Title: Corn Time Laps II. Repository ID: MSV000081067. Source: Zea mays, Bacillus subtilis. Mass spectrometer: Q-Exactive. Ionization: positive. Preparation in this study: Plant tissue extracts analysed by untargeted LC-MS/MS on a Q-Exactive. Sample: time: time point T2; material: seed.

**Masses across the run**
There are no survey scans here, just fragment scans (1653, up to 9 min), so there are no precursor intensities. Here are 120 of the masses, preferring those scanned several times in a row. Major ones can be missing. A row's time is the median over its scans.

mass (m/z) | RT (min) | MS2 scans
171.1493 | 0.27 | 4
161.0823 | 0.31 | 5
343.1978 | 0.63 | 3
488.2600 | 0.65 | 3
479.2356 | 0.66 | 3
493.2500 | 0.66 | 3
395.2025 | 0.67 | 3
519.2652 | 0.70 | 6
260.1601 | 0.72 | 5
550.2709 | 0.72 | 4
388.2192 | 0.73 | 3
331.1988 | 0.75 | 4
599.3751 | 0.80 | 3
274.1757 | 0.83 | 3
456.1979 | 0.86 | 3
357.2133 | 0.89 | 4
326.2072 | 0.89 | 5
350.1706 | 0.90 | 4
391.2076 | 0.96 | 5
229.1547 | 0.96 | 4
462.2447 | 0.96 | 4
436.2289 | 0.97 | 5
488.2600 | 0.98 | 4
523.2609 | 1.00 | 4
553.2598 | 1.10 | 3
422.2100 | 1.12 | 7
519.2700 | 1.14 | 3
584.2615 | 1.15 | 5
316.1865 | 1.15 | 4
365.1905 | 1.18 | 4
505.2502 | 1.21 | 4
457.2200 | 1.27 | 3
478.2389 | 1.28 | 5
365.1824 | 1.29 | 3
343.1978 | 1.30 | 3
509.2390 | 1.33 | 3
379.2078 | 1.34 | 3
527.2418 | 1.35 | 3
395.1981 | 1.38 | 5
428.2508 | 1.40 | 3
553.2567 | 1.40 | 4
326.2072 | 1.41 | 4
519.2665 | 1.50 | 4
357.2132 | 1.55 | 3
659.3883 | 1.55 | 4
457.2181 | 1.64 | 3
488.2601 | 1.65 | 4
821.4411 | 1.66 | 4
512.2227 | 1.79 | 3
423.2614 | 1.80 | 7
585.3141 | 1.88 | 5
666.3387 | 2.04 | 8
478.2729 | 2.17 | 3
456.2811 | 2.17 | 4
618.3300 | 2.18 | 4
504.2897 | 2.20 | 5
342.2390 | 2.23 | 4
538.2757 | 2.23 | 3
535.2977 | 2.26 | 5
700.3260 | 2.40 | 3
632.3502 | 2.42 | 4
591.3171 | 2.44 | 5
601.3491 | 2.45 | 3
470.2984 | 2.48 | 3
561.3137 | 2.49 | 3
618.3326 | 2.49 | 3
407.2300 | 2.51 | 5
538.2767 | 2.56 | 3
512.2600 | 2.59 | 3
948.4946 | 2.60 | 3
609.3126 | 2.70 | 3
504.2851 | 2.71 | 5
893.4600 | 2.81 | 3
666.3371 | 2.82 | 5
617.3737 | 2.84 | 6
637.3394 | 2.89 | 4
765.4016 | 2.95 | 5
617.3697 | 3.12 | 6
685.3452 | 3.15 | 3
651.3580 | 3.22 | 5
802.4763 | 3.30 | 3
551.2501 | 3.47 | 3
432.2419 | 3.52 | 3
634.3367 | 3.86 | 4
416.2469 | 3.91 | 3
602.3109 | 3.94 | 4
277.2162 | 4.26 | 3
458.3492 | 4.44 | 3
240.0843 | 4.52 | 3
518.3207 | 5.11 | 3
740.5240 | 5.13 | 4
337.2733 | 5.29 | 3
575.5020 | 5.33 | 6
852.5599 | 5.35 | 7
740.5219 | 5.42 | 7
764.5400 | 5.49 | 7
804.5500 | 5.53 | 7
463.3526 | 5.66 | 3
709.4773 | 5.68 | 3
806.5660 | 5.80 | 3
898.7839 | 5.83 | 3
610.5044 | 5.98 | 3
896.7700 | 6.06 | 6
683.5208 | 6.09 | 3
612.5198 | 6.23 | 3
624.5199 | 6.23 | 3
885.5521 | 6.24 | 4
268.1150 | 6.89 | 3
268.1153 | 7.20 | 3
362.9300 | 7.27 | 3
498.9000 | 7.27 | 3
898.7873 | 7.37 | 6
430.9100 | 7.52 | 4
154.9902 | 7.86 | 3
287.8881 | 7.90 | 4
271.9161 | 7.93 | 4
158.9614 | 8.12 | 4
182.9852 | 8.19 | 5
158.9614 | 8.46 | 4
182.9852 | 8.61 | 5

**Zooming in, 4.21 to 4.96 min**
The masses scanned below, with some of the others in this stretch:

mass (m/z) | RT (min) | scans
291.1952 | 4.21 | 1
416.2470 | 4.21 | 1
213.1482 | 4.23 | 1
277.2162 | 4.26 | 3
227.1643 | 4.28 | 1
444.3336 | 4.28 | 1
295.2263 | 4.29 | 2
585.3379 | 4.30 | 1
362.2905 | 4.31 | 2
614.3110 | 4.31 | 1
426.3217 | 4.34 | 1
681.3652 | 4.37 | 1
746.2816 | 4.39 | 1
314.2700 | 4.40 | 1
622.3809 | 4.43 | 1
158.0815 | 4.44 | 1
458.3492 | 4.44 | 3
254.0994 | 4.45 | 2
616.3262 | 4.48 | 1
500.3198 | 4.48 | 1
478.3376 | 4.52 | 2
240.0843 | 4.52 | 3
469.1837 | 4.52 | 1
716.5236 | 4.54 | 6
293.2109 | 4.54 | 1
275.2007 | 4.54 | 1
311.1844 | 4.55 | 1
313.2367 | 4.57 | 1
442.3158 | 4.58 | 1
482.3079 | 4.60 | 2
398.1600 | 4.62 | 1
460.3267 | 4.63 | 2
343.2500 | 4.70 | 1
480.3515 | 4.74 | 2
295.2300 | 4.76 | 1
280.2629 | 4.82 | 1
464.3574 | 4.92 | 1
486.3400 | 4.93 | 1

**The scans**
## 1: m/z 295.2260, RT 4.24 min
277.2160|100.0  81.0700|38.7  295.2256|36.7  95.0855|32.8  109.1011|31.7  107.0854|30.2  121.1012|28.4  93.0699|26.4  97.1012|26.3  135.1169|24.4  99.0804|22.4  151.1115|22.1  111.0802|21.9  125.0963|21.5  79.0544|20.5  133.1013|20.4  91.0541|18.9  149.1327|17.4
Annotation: The ion is C18H31O3+. Confidence 1.00.
Peaks:
  m/z 295.2256 precursor
  m/z 277.2160 C18H29O2+ (H2O lost)
  m/z 151.1115 C10H15O+
  m/z 149.1327 C11H17+
  m/z 135.1169 C10H15+
  m/z 133.1013 C10H13+
  m/z 125.0963 C8H13O+
  m/z 121.1012 C9H13+
  m/z 111.0802 C7H11O+
  m/z 109.1011 C8H13+
  m/z 107.0854 C8H11+
  m/z 99.0804 C6H11O+
  m/z 97.1012 C7H13+
  m/z 95.0855 C7H11+
  m/z 93.0699 C7H9+
  m/z 91.0541 C7H7+
  m/z 81.0700 C6H9+
  m/z 79.0544 C6H7+

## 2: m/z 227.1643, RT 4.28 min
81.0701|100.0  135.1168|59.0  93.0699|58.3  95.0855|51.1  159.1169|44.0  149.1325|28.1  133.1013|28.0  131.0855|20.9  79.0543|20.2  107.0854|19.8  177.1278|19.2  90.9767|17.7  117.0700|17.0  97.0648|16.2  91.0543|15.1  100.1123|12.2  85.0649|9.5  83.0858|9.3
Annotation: The ion is C13H23O3+. Confidence 1.00.
Peaks:
  m/z 177.1278 C12H17O+
  m/z 159.1169 C12H15+
  m/z 149.1325 C11H17+ (C2H6O3 lost)
  m/z 135.1168 C10H15+ (C3H8O3 lost)
  m/z 133.1013 C10H13+
  m/z 131.0855 C10H11+
  m/z 117.0700 C9H9+
  m/z 107.0854 C8H11+
  m/z 97.0648 C6H9O+
  m/z 95.0855 C7H11+
  m/z 93.0699 C7H9+
  m/z 91.0543 C7H7+
  m/z 85.0649 C5H9O+
  m/z 83.0858 C6H11+
  m/z 81.0701 C6H9+
  m/z 79.0543 C6H7+

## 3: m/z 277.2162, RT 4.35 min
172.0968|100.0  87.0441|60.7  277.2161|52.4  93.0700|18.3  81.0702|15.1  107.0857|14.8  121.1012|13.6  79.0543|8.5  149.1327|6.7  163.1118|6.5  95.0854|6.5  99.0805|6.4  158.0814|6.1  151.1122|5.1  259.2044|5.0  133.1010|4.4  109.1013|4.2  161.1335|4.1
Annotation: The ion is C18H29O2+. This scan alone may not settle the call. Confidence 0.98.
Peaks:
  m/z 277.2161 precursor
  m/z 259.2044 C18H27O+ (H2O lost)
  m/z 163.1118 C11H15O+
  m/z 161.1335 C12H17+
  m/z 151.1122 C10H15O+
  m/z 149.1327 C11H17+
  m/z 133.1010 C10H13+
  m/z 121.1012 C9H13+
  m/z 109.1013 C8H13+
  m/z 107.0857 C8H11+
  m/z 99.0805 C6H11O+
  m/z 95.0854 C7H11+
  m/z 93.0700 C7H9+
  m/z 87.0441 C4H7O2+
  m/z 81.0702 C6H9+
  m/z 79.0543 C6H7+

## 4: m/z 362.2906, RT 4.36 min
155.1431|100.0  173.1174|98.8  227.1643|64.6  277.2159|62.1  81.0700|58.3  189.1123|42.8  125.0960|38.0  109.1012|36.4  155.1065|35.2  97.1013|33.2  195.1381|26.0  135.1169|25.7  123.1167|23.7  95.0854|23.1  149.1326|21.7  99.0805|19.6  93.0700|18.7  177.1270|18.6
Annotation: A weak lead: FA 19:1;O3, C19H36O5, [M+NH4]+. Confidence 0.69.
Peaks:
  m/z 277.2159 C18H29O2+
  m/z 195.1381 C12H19O2+
  m/z 189.1123 C9H17O4+
  m/z 177.1270 C12H17O+
  m/z 173.1174 C9H17O3+
  m/z 155.1431 C10H19O+
  m/z 155.1065 C9H15O2+
  m/z 149.1326 C11H17+
  m/z 135.1169 C10H15+
  m/z 125.0960 C8H13O+
  m/z 123.1167 C9H15+
  m/z 109.1012 C8H13+
  m/z 99.0805 C6H11O+
  m/z 97.1013 C7H13+
  m/z 95.0854 C7H11+
  m/z 93.0700 C7H9+
  m/z 81.0700 C6H9+

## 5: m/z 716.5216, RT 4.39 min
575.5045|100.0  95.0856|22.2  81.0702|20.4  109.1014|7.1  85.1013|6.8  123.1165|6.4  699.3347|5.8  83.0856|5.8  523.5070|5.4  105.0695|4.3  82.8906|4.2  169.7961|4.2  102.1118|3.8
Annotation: PE 34:2, C39H74NO8P, [M+H]+; phosphatidylethanolamine by its class-specific fragments.
Peaks:
  m/z 575.5045 C37H67O4+
  m/z 523.5070 C34H67O3+
  m/z 123.1165 C9H15+
  m/z 109.1014 C8H13+
  m/z 105.0695 C8H9+
  m/z 95.0856 C7H11+
  m/z 85.1013 C6H13+
  m/z 83.0856 C6H11+
  m/z 81.0702 C6H9+

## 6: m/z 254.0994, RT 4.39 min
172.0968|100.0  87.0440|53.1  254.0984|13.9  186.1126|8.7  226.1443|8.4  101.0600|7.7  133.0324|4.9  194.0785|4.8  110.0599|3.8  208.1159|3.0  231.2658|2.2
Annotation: [M+Na]+ of C10H17NO5; best candidate, uncertain: 2-[acetyl(2-acetyloxyethyl)amino]ethyl acetate, CC(=O)OCCN(CCOC(C)=O)C(C)=O. Confidence 0.64. Class: Carboxylic acids and derivatives.
Chance of each structure for C10H17NO5 [M+Na]+:
  2-[acetyl(2-acetyloxyethyl)amino]ethyl acetate, CC(=O)OCCN(CCOC(C)=O)C(C)=O, p=0.64
  other, p=0.36
Peaks:
  m/z 254.0984 precursor
  m/z 194.0785 C8H13NNaO3+ (C2H4O2 lost)
  m/z 186.1126 C9H16NO3+ (CHNaO2 lost)
  m/z 172.0968 C8H14NO3+ (C2H3NaO2 lost)
  m/z 101.0600 C5H9O2+
  m/z 87.0440 C4H7O2+

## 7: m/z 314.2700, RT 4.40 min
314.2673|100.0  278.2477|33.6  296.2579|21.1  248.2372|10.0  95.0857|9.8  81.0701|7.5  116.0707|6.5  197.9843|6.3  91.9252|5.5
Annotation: Ion C18H36NO3+, likely [M+H]+ of C18H35NO3; structure open. Confidence 0.82.
Chance of each structure for C18H35NO3 [M+H]+:
  Prosopinine, CCC(=O)CCCCCCCCCC1CCC(O)C(CO)N1, p=0.10
  CC1NC(CCCCCCCCCCCC(=O)O)CCC1O, p=0.06
  other, p=0.84
Peaks:
  m/z 314.2673 precursor
  m/z 296.2579 C18H34NO2+ (H2O lost)
  m/z 278.2477 C18H32NO+ (2 H2O lost)
  m/z 248.2372 C17H30N+
  m/z 116.0707 C5H10NO2+
  m/z 95.0857 C7H11+
  m/z 81.0701 C6H9+

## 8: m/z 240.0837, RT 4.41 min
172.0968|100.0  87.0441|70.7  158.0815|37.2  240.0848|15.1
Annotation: Ion C9H15NNaO5+, likely [M+Na]+ of C9H15NO5; structure open. Confidence 0.92. Class: Carboxylic acids and derivatives. This ion alone may not settle the call.
Peaks:
  m/z 240.0848 precursor
  m/z 172.0968 C8H14NO3+ (CHNaO2 lost)
  m/z 158.0815 C7H12NO3+ (C2H3NaO2 lost)
  m/z 87.0441 C4H7O2+

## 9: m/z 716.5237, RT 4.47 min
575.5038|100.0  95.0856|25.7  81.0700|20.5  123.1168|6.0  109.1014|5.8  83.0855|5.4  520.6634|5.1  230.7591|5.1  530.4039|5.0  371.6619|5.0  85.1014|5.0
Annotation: phosphatidylethanolamine; PE 34:2; C39H74NO8P; [M+H]+.
Peaks:
  m/z 575.5038 C37H67O4+
  m/z 123.1168 C9H15+
  m/z 109.1014 C8H13+
  m/z 95.0856 C7H11+
  m/z 85.1014 C6H13+
  m/z 83.0855 C6H11+
  m/z 81.0700 C6H9+

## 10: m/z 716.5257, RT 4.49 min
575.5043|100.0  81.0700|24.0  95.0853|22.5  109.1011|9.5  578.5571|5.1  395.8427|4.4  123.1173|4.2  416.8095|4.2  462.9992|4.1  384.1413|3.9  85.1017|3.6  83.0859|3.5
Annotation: Fragments are those of a phosphatidylethanolamine. Mass fits PE 34:2, C39H74NO8P, as [M+H]+.
Peaks:
  m/z 575.5043 C37H67O4+
  m/z 123.1173 C9H15+
  m/z 109.1011 C8H13+
  m/z 95.0853 C7H11+
  m/z 81.0700 C6H9+

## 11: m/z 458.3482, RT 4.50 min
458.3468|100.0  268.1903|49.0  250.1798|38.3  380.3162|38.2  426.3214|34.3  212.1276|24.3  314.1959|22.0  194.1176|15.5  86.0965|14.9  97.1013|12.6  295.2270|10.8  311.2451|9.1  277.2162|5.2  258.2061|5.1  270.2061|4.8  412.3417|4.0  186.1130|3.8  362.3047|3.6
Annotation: Ion C25H48NO6+; neutral C25H47NO6, RDBE 3; structure open.
Peaks:
  m/z 458.3468 precursor
  m/z 426.3214 C24H44NO5+ (CH4O lost)
  m/z 412.3417 C24H46NO4+ (CH2O2 lost)
  m/z 380.3162 C23H42NO3+ (C2H6O3 lost)
  m/z 362.3047 C23H40NO2+
  m/z 314.1959 C16H28NO5+
  m/z 295.2270 C18H31O3+
  m/z 270.2061 C15H28NO3+
  m/z 268.1903 C15H26NO3+
  m/z 258.2061 C14H28NO3+
  m/z 250.1798 C15H24NO2+
  m/z 212.1276 C11H18NO3+
  m/z 194.1176 C11H16NO2+
  m/z 186.1130 C9H16NO3+
  m/z 97.1013 C7H13+
  m/z 86.0965 C5H12N+

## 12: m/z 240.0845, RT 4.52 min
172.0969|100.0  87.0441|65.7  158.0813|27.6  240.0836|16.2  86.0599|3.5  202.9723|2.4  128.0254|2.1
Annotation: Ion C9H15NNaO5+, likely [M+Na]+ of C9H15NO5; structure open. This ion alone may not settle the call. Confidence 0.91.
Peaks:
  m/z 240.0836 precursor
  m/z 172.0969 C8H14NO3+ (CHNaO2 lost)
  m/z 158.0813 C7H12NO3+ (C2H3NaO2 lost)
  m/z 87.0441 C4H7O2+

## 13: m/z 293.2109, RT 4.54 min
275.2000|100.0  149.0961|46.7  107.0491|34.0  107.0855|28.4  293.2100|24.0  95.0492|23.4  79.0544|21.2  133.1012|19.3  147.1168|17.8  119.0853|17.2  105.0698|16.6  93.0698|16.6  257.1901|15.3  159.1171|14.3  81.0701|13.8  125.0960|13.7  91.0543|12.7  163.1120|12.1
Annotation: The ion is C18H29O3+. Confidence 1.00.
Peaks:
  m/z 293.2100 precursor
  m/z 275.2000 C18H27O2+ (H2O lost)
  m/z 257.1901 C18H25O+ (2 H2O lost)
  m/z 163.1120 C11H15O+
  m/z 159.1171 C12H15+
  m/z 149.0961 C10H13O+
  m/z 147.1168 C11H15+
  m/z 133.1012 C10H13+
  m/z 125.0960 C8H13O+
  m/z 119.0853 C9H11+
  m/z 107.0855 C8H11+
  m/z 107.0491 C7H7O+
  m/z 105.0698 C8H9+
  m/z 95.0492 C6H7O+
  m/z 93.0698 C7H9+
  m/z 91.0543 C7H7+
  m/z 81.0701 C6H9+
  m/z 79.0544 C6H7+

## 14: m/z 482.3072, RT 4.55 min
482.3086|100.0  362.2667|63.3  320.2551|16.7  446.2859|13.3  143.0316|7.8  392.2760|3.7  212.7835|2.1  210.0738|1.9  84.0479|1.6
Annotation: The ion is C24H45NNaO7+. This ion alone may not settle the call. Confidence 0.93.
Peaks:
  m/z 482.3086 precursor
  m/z 392.2760 C21H39NNaO4+ (C3H6O3 lost)
  m/z 362.2667 C20H37NNaO3+
  m/z 320.2551 C18H35NNaO2+
  m/z 143.0316 C4H8NaO4+

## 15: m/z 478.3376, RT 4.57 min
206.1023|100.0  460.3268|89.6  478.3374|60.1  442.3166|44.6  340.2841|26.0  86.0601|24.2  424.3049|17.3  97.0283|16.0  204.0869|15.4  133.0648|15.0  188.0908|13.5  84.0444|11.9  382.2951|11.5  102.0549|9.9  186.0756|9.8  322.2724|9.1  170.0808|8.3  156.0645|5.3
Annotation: Ion C24H48NO8+, likely [M+H]+ of C24H47NO8; structure open. Confidence 0.96.
Peaks:
  m/z 478.3374 precursor
  m/z 460.3268 C24H46NO7+ (H2O lost)
  m/z 442.3166 C24H44NO6+ (2 H2O lost)
  m/z 424.3049 C24H42NO5+ (3 H2O lost)
  m/z 382.2951 C22H40NO4+
  m/z 340.2841 C20H38NO3+
  m/z 206.1023 C8H16NO5+
  m/z 204.0869 C8H14NO5+
  m/z 188.0908 C8H14NO4+
  m/z 186.0756 C8H12NO4+
  m/z 170.0808 C8H12NO3+
  m/z 156.0645 C7H10NO3+
  m/z 133.0648 C9H9O+
  m/z 102.0549 C4H8NO2+
  m/z 97.0283 C5H5O2+
  m/z 86.0601 C4H8NO+
  m/z 84.0444 C4H6NO+

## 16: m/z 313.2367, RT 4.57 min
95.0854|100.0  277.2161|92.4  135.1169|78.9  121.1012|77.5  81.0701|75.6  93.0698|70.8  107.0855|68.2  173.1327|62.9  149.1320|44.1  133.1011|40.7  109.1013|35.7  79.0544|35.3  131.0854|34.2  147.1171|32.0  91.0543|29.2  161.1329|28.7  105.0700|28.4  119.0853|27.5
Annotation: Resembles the [M+H]+ spectrum of 8-hydroxy-8-(3-octyloxiran-2-yl)octanoic acid (CCCCCCCCC1OC1C(O)CCCCCCC(=O)O, m/z 315.2530); the precursor differs by -H2. Formula C18H32O4, [M+H]+. Treat the relationship as a lead only.
Peaks:
  m/z 277.2161 C18H29O2+ (2 H2O lost)
  m/z 161.1329 C12H17+
  m/z 149.1320 C11H17+
  m/z 147.1171 C11H15+
  m/z 135.1169 C10H15+
  m/z 133.1011 C10H13+
  m/z 131.0854 C10H11+
  m/z 121.1012 C9H13+
  m/z 119.0853 C9H11+
  m/z 109.1013 C8H13+
  m/z 107.0855 C8H11+
  m/z 105.0700 C8H9+
  m/z 95.0854 C7H11+
  m/z 93.0698 C7H9+
  m/z 91.0543 C7H7+
  m/z 81.0701 C6H9+
  m/z 79.0544 C6H7+

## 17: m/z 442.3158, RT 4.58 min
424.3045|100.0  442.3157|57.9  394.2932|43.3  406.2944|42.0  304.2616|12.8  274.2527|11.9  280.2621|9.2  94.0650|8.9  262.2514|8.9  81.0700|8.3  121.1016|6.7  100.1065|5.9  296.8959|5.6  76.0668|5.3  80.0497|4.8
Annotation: Comes out with scan 15, and the two masses fit one molecule, C24H47NO8, as [M+H]+ there and [M+H-2H2O]+ here. That would make the ion C24H44NO6+.
Peaks:
  m/z 442.3157 precursor
  m/z 424.3045 C24H42NO5+ (H2O lost)
  m/z 406.2944 C24H40NO4+ (2 H2O lost)
  m/z 394.2932 C23H40NO4+ (CH4O2 lost)
  m/z 280.2621 C18H34NO+
  m/z 274.2527 C19H32N+
  m/z 262.2514 C18H32N+
  m/z 121.1016 C9H13+
  m/z 94.0650 C6H8N+
  m/z 81.0700 C6H9+
  m/z 80.0497 C5H6N+

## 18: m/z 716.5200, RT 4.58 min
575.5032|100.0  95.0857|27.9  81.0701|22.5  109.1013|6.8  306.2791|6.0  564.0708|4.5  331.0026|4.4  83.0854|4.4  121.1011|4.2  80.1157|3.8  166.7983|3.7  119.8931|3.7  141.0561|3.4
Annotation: Level 3: PE 34:2 | C39H74NO8P | [M+H]+.
Peaks:
  m/z 575.5032 C37H67O4+
  m/z 306.2791 C20H36NO+
  m/z 121.1011 C9H13+
  m/z 109.1013 C8H13+
  m/z 95.0857 C7H11+
  m/z 83.0854 C6H11+
  m/z 81.0701 C6H9+

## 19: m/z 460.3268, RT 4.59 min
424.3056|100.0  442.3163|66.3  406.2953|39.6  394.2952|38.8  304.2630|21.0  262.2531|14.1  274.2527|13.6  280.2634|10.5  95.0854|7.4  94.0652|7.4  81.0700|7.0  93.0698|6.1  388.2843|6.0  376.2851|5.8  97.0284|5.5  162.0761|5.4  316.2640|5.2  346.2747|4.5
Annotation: The ion is C24H46NO7+. Confidence 0.96.
Peaks:
  m/z 442.3163 C24H44NO6+ (H2O lost)
  m/z 424.3056 C24H42NO5+ (2 H2O lost)
  m/z 406.2953 C24H40NO4+ (3 H2O lost)
  m/z 394.2952 C23H40NO4+
  m/z 388.2843 C24H38NO3+
  m/z 376.2851 C23H38NO3+
  m/z 346.2747 C22H36NO2+
  m/z 316.2640 C21H34NO+
  m/z 280.2634 C18H34NO+
  m/z 262.2531 C18H32N+
  m/z 162.0761 C6H12NO4+
  m/z 97.0284 C5H5O2+
  m/z 95.0854 C7H11+
  m/z 94.0652 C6H8N+
  m/z 93.0698 C7H9+
  m/z 81.0700 C6H9+

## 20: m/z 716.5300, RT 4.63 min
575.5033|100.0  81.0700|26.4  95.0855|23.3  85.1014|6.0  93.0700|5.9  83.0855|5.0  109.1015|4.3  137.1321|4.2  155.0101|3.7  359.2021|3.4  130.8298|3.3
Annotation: Tentative formulas, best first: C39H74NO10+, score 0.79. Assuming C39H74NO10+: peaks explained: 575.5033 C37H67O4+, 137.1321 C10H17+, 109.1015 C8H13+, 95.0855 C7H11+, 93.0700 C7H9+, 85.1014 C6H13+, 83.0855 C6H11+, 81.0700 C6H9+.

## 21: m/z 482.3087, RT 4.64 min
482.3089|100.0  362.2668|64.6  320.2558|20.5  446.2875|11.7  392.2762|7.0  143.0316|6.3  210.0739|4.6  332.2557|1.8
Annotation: The ion is C24H45NNaO7+. This ion alone may not settle the call. Confidence 0.94.
Peaks:
  m/z 482.3089 precursor
  m/z 392.2762 C21H39NNaO4+ (C3H6O3 lost)
  m/z 362.2668 C20H37NNaO3+
  m/z 320.2558 C18H35NNaO2+
  m/z 210.0739 C8H13NNaO4+
  m/z 143.0316 C4H8NaO4+

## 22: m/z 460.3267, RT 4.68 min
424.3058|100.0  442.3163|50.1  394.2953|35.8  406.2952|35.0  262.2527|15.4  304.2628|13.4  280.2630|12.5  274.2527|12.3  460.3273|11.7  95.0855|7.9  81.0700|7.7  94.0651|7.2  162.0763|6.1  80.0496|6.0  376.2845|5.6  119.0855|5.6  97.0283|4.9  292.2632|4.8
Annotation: Ion C24H46NO7+, likely [M+H]+ of C24H45NO7; structure open. Confidence 0.70.
Peaks:
  m/z 460.3273 precursor
  m/z 442.3163 C24H44NO6+ (H2O lost)
  m/z 424.3058 C24H42NO5+ (2 H2O lost)
  m/z 406.2952 C24H40NO4+ (3 H2O lost)
  m/z 394.2953 C23H40NO4+
  m/z 376.2845 C23H38NO3+
  m/z 292.2632 C19H34NO+
  m/z 280.2630 C18H34NO+
  m/z 262.2527 C18H32N+
  m/z 162.0763 C6H12NO4+
  m/z 119.0855 C9H11+
  m/z 97.0283 C5H5O2+
  m/z 95.0855 C7H11+
  m/z 94.0651 C6H8N+
  m/z 81.0700 C6H9+
  m/z 80.0496 C5H6N+

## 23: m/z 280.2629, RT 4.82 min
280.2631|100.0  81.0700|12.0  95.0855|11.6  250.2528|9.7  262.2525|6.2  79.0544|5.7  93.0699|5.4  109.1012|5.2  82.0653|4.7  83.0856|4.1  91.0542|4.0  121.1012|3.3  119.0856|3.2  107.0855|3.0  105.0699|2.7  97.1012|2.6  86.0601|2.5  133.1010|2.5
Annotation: The ion is C18H34NO+. Confidence 0.98.
Peaks:
  m/z 280.2631 precursor
  m/z 262.2525 C18H32N+ (H2O lost)
  m/z 250.2528 C17H32N+ (CH2O lost)
  m/z 133.1010 C10H13+
  m/z 121.1012 C9H13+
  m/z 119.0856 C9H11+
  m/z 109.1012 C8H13+
  m/z 107.0855 C8H11+
  m/z 105.0699 C8H9+
  m/z 97.1012 C7H13+
  m/z 95.0855 C7H11+
  m/z 93.0699 C7H9+
  m/z 91.0542 C7H7+
  m/z 86.0601 C4H8NO+
  m/z 83.0856 C6H11+
  m/z 82.0653 C5H8N+
  m/z 81.0700 C6H9+
  m/z 79.0544 C6H7+

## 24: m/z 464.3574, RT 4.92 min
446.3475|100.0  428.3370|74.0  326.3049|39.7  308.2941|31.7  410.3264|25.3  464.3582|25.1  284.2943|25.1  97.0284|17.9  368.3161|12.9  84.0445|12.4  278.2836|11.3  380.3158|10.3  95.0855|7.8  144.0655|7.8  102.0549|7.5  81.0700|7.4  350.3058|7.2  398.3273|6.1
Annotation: Ion C24H50NO7+, likely [M+H]+ of C24H49NO7; structure open. Confidence 0.99.
Peaks:
  m/z 464.3582 precursor
  m/z 446.3475 C24H48NO6+ (H2O lost)
  m/z 428.3370 C24H46NO5+ (2 H2O lost)
  m/z 410.3264 C24H44NO4+ (3 H2O lost)
  m/z 398.3273 C23H44NO4+
  m/z 380.3158 C23H42NO3+
  m/z 368.3161 C22H42NO3+
  m/z 350.3058 C22H40NO2+
  m/z 326.3049 C20H40NO2+
  m/z 284.2943 C18H38NO+
  m/z 144.0655 C6H10NO3+
  m/z 102.0549 C4H8NO2+
  m/z 97.0284 C5H5O2+
  m/z 95.0855 C7H11+
  m/z 84.0445 C4H6NO+
  m/z 81.0700 C6H9+

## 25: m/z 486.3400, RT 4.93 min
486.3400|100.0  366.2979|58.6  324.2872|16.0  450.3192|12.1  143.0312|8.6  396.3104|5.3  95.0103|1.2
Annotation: Comes out with scan 24, and together they fit one molecule, C24H49NO7, as [M+H]+ there and [M+Na]+ here. That would make the ion C24H49NNaO7+.
Peaks:
  m/z 486.3400 precursor
  m/z 366.2979 C20H41NNaO3+
  m/z 324.2872 C18H39NNaO2+
  m/z 143.0312 C4H8NaO4+

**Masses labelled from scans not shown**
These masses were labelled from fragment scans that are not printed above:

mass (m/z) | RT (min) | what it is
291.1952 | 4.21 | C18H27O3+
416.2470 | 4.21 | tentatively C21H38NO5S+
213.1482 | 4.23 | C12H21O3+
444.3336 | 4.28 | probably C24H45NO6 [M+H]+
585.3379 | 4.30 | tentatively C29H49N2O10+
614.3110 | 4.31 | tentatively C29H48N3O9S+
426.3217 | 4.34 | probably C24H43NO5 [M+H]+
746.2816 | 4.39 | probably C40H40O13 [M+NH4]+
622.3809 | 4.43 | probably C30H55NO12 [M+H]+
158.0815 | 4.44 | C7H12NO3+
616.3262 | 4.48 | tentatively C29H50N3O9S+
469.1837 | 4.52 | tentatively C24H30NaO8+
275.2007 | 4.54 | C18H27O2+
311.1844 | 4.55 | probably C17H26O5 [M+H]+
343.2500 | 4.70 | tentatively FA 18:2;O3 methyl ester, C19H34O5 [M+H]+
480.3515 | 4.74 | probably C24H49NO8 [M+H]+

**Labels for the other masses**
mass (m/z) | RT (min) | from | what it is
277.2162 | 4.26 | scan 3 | probably C18H29O2+
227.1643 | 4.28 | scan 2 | C13H23O3+
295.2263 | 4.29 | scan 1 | C18H31O3+
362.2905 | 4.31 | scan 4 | tentatively FA 19:1;O3, C19H36O5 [M+NH4]+
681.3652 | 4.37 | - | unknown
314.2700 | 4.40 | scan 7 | probably C18H35NO3 [M+H]+
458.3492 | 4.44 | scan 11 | C25H48NO6+
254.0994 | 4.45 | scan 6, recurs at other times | tentatively 2-[acetyl(2-acetyloxyethyl)amino]ethyl acetate, C10H17NO5 [M+Na]+, usually a lab contaminant (perhaps background, or a peak's tail)
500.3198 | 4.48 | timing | probably [M+Na]+ of the molecule that gives 478.3376 (C24H47NO8)
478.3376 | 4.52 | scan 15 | probably C24H47NO8 [M+H]+
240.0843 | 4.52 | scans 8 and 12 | probably C9H15NO5 [M+Na]+
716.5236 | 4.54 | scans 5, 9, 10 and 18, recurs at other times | PE 34:2, C39H74NO8P [M+H]+ (perhaps background, or a peak's tail)
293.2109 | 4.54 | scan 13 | C18H29O3+
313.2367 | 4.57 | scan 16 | probably C18H32O4 [M+H]+
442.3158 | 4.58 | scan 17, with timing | probably [M+H-H2O]+ of the molecule that gives 460.3267 (C24H45NO7)
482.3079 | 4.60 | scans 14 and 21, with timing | probably [M+Na]+ of the molecule that gives 460.3267 (C24H45NO7)
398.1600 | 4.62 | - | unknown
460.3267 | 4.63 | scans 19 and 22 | probably C24H45NO7 [M+H]+
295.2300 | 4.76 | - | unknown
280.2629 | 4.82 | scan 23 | C18H34NO+
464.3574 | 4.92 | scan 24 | probably C24H49NO7 [M+H]+
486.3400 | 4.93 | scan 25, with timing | probably [M+Na]+ of the molecule that gives 464.3574 (C24H49NO7)

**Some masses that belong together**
- At 4.52 min, 2 masses probably come from one molecule, C24H47NO8: 478.3376 [M+H]+ and 500.3198 [M+Na]+.
- At 4.63 min, 3 masses probably come from one molecule, C24H45NO7: 460.3267 [M+H]+, 482.3079 [M+Na]+ and 442.3158 [M+H-H2O]+.
- At 4.92 min, 2 masses probably come from one molecule, C24H49NO7: 464.3574 [M+H]+ and 486.3400 [M+Na]+.